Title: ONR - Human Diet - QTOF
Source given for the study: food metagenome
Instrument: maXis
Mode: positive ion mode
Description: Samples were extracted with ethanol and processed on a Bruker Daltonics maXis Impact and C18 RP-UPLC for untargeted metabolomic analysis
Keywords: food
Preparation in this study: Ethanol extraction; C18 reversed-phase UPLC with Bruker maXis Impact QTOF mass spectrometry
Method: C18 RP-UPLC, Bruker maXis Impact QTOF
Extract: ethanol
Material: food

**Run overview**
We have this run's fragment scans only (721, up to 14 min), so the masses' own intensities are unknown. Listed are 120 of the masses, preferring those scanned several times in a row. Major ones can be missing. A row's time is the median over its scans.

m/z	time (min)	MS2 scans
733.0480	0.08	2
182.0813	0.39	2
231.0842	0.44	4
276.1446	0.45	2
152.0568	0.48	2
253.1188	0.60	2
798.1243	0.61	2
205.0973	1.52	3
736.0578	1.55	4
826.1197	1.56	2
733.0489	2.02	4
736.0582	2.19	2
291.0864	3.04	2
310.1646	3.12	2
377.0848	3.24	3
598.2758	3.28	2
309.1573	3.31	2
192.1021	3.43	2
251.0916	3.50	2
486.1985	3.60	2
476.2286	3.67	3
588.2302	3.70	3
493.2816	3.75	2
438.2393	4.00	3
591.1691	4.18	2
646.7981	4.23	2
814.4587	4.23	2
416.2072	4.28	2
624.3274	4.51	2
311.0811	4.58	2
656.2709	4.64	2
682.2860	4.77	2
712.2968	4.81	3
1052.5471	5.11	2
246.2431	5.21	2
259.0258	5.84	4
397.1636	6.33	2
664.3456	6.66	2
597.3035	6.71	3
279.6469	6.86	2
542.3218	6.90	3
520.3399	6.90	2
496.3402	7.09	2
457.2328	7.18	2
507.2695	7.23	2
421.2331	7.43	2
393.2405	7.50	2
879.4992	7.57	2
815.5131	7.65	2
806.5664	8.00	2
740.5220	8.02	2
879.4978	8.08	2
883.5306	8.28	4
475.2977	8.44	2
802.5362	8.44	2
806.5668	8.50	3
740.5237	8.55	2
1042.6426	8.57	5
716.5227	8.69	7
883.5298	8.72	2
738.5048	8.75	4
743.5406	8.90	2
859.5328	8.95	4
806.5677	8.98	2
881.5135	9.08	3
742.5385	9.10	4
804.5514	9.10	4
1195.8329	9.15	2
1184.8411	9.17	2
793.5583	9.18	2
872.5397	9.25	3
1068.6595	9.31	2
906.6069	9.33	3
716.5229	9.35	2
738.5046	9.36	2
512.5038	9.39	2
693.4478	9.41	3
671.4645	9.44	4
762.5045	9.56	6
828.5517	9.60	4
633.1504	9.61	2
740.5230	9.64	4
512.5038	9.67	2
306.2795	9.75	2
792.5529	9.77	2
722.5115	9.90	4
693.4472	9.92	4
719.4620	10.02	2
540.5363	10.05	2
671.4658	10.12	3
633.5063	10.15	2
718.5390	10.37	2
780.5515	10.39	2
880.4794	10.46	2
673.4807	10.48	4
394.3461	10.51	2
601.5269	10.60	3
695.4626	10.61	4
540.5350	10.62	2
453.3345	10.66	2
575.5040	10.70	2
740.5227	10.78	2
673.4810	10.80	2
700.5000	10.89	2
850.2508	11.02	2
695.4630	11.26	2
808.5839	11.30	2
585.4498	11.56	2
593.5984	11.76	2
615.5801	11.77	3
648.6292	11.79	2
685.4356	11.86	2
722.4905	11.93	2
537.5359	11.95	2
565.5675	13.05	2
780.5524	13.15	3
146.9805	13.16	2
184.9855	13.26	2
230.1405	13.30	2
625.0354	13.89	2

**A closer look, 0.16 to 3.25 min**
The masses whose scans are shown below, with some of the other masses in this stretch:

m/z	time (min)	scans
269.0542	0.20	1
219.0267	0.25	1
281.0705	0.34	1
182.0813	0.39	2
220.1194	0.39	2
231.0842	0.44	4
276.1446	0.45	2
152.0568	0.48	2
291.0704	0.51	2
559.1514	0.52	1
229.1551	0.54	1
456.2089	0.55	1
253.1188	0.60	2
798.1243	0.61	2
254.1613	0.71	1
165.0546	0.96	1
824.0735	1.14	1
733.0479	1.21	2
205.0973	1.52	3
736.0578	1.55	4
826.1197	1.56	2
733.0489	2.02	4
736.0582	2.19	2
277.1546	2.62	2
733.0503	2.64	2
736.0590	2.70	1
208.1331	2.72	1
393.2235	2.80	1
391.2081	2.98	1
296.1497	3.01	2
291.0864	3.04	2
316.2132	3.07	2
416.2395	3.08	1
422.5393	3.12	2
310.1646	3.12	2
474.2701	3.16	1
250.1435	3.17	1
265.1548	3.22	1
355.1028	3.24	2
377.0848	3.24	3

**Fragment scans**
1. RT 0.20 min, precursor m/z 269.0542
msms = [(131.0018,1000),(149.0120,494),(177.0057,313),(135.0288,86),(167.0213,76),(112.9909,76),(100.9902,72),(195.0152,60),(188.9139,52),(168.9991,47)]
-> Reads as metal adduct ion. Estimated probability 0.70.

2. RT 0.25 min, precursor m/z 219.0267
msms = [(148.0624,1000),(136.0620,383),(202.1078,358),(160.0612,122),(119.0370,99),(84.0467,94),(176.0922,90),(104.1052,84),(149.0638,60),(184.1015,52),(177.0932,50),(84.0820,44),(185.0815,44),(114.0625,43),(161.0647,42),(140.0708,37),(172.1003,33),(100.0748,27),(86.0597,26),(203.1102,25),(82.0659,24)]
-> Tentative composition C9H8NaO5+. This ion alone may not settle the call. Some main peaks are unassigned, so the spectrum may be mixed.

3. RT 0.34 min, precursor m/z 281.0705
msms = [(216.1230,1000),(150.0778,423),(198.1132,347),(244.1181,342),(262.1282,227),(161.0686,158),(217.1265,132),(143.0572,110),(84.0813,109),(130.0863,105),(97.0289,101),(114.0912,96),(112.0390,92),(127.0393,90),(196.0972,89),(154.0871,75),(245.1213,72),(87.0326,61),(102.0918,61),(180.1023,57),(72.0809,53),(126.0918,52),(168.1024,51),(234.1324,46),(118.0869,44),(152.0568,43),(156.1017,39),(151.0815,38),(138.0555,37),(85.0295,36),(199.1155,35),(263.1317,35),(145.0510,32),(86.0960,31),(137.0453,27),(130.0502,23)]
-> Fragments with one fitting formula: 154.0871 C8H12NO2+, 127.0393 C6H7O3+, 126.0918 C7H12NO+, 112.0390 C5H6NO2+, 97.0289 C5H5O2+, 84.0813 C5H10N+, 72.0809 C4H10N+.

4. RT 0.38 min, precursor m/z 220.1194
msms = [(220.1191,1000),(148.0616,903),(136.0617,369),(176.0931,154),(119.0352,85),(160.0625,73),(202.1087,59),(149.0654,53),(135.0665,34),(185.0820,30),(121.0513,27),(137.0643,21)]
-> Likely Zeatin, CC(=CCNc1nc[nH]c2ncnc1-2)CO (C10H13N5O, [M+H]+). Estimated probability 0.87.
Possible structures for C10H13N5O [M+H]+ (probability): Zeatin, CC(=CCNc1nc[nH]c2ncnc1-2)CO 0.87 | other 0.13
Fragment ions: m/z 220.1191 C10H14N5O+ precursor | m/z 202.1087 C10H12N5+ (H2O lost) | m/z 176.0931 C8H10N5+ (C2H4O lost) | m/z 160.0625 C7H6N5+ (C3H8O lost) | m/z 148.0616 C6H6N5+ (C4H8O lost) | m/z 136.0617 C5H6N5+ protonated adenine | m/z 119.0352 C5H3N4+

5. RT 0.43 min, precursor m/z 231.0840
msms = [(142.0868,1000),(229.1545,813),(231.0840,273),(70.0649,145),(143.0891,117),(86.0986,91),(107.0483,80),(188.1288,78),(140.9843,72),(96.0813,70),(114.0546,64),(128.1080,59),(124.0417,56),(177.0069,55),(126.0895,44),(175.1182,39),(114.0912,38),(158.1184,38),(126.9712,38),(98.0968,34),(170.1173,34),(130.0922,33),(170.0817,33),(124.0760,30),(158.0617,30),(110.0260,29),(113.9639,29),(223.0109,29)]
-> Fragments with one fitting formula: 96.0813 C6H10N+, 70.0649 C4H8N+.

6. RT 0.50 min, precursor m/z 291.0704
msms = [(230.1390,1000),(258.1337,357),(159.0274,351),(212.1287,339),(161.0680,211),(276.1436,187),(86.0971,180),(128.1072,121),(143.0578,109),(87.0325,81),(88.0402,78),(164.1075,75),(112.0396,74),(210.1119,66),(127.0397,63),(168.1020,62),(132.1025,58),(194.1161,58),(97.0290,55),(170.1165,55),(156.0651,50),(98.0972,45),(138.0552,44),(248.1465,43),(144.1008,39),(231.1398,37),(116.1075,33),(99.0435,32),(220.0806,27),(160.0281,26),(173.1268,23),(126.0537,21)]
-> Ion formula C10H12N4NaO5+; adduct and structure open. Some main peaks are unassigned, so the spectrum may be mixed.

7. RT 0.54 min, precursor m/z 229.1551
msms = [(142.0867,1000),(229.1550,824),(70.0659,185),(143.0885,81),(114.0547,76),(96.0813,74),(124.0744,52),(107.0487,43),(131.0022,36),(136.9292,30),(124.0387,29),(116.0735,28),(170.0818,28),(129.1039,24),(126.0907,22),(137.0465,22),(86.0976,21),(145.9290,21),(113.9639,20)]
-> Tentatively Tmap, CC(C(=O)N1CCCC1C(=O)[O-])[N+](C)(C)C (C11H21N2O3, [M]+). Estimated probability 0.66.
Possible structures (probability): Tmap, CC(C(=O)N1CCCC1C(=O)[O-])[N+](C)(C)C as [M]+ 0.66 | C[N+](C)(C)CCC(=O)N1CCCC1C(=O)O as [M]+ (in silico) 0.03 | other 0.31
Fragment ions: m/z 229.1550 C11H21N2O3+ precursor | m/z 142.0867 C7H12NO2+ (C4H9NO lost) | m/z 114.0547 C5H8NO2+ | m/z 107.0487 C7H7O+ | m/z 96.0813 C6H10N+ | m/z 70.0659 C4H8N+

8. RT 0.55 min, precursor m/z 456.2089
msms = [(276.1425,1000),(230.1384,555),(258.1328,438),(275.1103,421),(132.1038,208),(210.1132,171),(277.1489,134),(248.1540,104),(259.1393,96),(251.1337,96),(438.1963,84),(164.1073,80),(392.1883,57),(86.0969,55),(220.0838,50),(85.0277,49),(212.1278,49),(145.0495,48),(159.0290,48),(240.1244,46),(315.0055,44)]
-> Ion formula C18H34NO12+; adduct and structure open. This scan alone may not settle the call.

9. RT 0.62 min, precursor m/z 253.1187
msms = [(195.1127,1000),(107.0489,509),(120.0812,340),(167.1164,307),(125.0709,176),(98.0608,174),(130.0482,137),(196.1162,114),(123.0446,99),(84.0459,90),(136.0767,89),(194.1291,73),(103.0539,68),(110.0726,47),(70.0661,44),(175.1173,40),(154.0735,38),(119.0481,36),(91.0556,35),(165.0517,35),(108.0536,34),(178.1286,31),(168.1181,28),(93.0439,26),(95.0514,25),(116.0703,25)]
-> Tentative composition C12H17N2O4+. Estimated probability 0.59.
Possible structures for C12H16N2O4 [M+H]+ (probability): CC(N)C(=O)NC(Cc1ccc(O)cc1)C(=O)O 0.11 | other 0.89
Fragment ions: m/z 195.1127 C10H15N2O2+ (C2H2O2 lost) | m/z 136.0767 C8H10NO+ | m/z 125.0709 C6H9N2O+ | m/z 123.0446 C7H7O2+ | m/z 120.0812 C8H10N+ | m/z 107.0489 C7H7O+ | m/z 103.0539 C8H7+ | m/z 98.0608 C5H8NO+ | m/z 70.0661 C4H8N+

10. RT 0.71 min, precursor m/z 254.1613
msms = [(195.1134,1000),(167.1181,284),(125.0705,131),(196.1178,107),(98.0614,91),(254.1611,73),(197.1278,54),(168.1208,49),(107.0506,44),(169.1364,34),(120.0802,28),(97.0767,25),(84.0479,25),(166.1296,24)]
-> Tentatively Verpacamide A, NC(N)=NCCCC1NC(=O)C2CCCN2C1=O or a related isomer (C11H19N5O2, [M+H]+). Estimated probability 0.67.
Fragment ions: m/z 254.1611 C11H20N5O2+ precursor | m/z 195.1134 C10H15N2O2+ (CH5N3 lost) | m/z 167.1181 C9H15N2O+ (C2H5N3O lost) | m/z 125.0705 C6H9N2O+

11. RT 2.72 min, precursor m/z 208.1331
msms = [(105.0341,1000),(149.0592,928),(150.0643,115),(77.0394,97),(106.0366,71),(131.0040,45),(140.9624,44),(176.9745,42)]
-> Tentatively Benzoylcholine, C[N+](C)(C)CCOC(=O)c1ccccc1 (C12H18NO2, [M]+). Estimated probability 0.67. Likely class: Benzene and substituted derivatives.
Possible structures for C12H18NO2 [M]+ (probability): Benzoylcholine, C[N+](C)(C)CCOC(=O)c1ccccc1 0.67 | other 0.33
Fragment ions: m/z 149.0592 C9H9O2+ (C3H9N lost) | m/z 105.0341 C7H5O+ | m/z 77.0394 C6H5+

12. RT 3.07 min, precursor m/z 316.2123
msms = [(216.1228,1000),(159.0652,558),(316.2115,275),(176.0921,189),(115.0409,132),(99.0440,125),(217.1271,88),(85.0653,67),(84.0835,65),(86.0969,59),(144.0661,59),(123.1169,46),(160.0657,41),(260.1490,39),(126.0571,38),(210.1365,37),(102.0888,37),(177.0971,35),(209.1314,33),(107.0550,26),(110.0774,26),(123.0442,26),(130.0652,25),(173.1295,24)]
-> Tentatively COC(=O)CCC(=O)OCCN1C(C)(C)CC(O)CC1(C)C (C16H29NO5, [M+H]+). Estimated probability 0.64.
Possible structures for C16H29NO5 [M+H]+ (probability): COC(=O)CCC(=O)OCCN1C(C)(C)CC(O)CC1(C)C 0.64 | C=C(CC(=O)OC)OOCCN1C(C)(C)CC(O)CC1(C)C 0.06 | COC(=O)CCC(=O)OCCN1C(C)(C)CCC(O)C1(C)C 0.03 | other 0.27
Fragment ions: m/z 316.2115 C16H30NO5+ precursor | m/z 216.1228 C10H18NO4+ | m/z 176.0921 C7H14NO4+ | m/z 159.0652 C7H11O4+ | m/z 144.0661 C6H10NO3+ | m/z 123.1169 C9H15+ | m/z 99.0440 C5H7O2+ | m/z 86.0969 C5H12N+ | m/z 85.0653 C5H9O+

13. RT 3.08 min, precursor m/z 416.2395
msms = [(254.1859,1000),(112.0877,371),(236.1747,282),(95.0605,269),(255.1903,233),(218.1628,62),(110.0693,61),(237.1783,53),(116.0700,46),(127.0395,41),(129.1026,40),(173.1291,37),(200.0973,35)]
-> C19H34N3O7+; most likely C19H33N3O7 as [M+H]+. No structure assigned. Estimated probability 0.81.
Fragment ions: m/z 254.1859 C13H24N3O2+ | m/z 129.1026 C6H13N2O+ | m/z 127.0395 C6H7O3+ | m/z 116.0700 C5H10NO2+ | m/z 112.0877 C5H10N3+ | m/z 95.0605 C5H7N2+

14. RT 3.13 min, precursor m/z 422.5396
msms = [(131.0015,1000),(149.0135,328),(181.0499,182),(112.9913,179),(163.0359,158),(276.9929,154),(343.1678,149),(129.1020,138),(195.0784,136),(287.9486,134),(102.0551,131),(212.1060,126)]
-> Fragments with one fitting formula: 129.1020 C6H13N2O+, 102.0551 C4H8NO2+.

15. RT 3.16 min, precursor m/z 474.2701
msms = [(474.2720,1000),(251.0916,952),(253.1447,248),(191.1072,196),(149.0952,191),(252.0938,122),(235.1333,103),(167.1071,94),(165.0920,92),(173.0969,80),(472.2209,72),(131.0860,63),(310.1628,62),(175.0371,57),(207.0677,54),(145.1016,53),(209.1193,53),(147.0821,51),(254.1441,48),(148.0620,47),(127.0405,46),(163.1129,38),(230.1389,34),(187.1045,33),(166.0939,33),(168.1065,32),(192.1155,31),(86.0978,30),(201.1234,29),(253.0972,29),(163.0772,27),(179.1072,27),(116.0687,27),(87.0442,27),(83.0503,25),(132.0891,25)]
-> Fragments with one fitting formula: 167.1071 C10H15O2+, 145.1016 C11H13+, 131.0860 C10H11+.

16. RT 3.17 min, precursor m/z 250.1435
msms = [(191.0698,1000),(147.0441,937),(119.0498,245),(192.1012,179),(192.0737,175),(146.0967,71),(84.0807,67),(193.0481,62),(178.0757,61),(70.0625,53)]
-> Tentatively 4-Coumaroylcholine, C[N+](C)(C)CCOC(=O)C=Cc1ccc(O)cc1 (C14H20NO3, [M]+). Estimated probability 0.60.
Possible structures for C14H20NO3 [M]+ (probability): 4-Coumaroylcholine, C[N+](C)(C)CCOC(=O)C=Cc1ccc(O)cc1 0.60 | other 0.40
Fragment ions: m/z 191.0698 C11H11O3+ (C3H9N lost) | m/z 147.0441 C9H7O2+ | m/z 146.0967 C10H12N+ | m/z 119.0498 C8H7O+ | m/z 84.0807 C5H10N+

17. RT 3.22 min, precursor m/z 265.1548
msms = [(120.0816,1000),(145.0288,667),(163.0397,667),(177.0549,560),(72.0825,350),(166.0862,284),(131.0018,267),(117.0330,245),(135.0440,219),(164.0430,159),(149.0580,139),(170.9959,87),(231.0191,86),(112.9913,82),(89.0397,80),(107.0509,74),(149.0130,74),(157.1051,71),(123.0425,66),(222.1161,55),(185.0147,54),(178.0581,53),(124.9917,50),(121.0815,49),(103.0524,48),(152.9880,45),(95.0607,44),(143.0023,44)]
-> C14H21N2O3+; most likely C14H20N2O3 as [M+H]+. No structure assigned. Estimated probability 0.79.
Possible structures for C14H20N2O3 [M+H]+ (probability): Feruloylputrescine, COc1cc(C=CC(=O)NCCCCN)ccc1O 0.07 | COc1ccc(C=CC(=O)NCCCCN)cc1O 0.05 | other 0.88
Fragment ions: m/z 177.0549 C10H9O3+ (C4H12N2 lost) | m/z 166.0862 C9H12NO2+ (C5H9NO lost) | m/z 163.0397 C9H7O3+ | m/z 145.0288 C9H5O2+ | m/z 135.0440 C8H7O2+ | m/z 120.0816 C8H10N+ | m/z 117.0330 C8H5O+ | m/z 95.0607 C5H7N2+ | m/z 89.0397 C7H5+

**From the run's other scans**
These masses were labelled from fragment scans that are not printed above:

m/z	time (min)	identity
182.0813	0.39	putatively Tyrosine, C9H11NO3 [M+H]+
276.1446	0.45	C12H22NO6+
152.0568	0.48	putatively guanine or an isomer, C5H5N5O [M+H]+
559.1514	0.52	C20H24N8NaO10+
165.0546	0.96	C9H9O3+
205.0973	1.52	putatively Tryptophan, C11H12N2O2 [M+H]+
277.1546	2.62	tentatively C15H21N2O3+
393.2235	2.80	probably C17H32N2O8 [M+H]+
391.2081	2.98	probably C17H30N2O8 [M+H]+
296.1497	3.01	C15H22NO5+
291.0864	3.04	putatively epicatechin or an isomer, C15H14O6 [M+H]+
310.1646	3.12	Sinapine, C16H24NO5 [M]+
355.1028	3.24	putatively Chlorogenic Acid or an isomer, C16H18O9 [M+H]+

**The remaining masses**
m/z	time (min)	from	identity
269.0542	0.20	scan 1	probably a metal adduct ion
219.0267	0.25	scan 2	tentatively C9H8NaO5+ (the spectrum may be mixed)
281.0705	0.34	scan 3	unassigned
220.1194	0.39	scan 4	likely Zeatin, C10H13N5O [M+H]+
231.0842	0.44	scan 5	unassigned
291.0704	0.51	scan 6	probably C10H12N4NaO5+ (the spectrum may be mixed)
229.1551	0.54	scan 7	tentatively Tmap, C11H21N2O3 [M]+
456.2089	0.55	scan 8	probably C18H34NO12+
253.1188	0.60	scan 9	tentatively C12H17N2O4+
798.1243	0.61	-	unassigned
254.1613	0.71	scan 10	tentatively Verpacamide A or an isomer, C11H19N5O2 [M+H]+
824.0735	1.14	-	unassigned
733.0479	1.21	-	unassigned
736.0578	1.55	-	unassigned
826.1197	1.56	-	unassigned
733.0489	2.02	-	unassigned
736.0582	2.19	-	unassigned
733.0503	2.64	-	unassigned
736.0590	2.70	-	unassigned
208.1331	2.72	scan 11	tentatively Benzoylcholine, C12H18NO2 [M]+
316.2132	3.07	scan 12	tentatively COC(=O)CCC(=O)OCCN1C(C)(C)CC(O)CC1(C)C, C16H29NO5 [M+H]+, usually a lab contaminant
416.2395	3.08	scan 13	probably C19H33N3O7 [M+H]+
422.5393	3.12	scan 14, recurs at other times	unassigned (perhaps background, or a peak's tail)
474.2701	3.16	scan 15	unassigned
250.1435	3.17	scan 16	tentatively 4-Coumaroylcholine, C14H20NO3 [M]+
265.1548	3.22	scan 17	probably C14H20N2O3 [M+H]+
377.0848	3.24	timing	probably [M+Na]+ of the molecule that gives 355.1028 (putatively Chlorogenic Acid or an isomer)

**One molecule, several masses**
- At 3.24 min, 2 masses probably come from one molecule, putatively Chlorogenic Acid or an isomer (C16H18O9): 355.1028 [M+H]+ and 377.0848 [M+Na]+.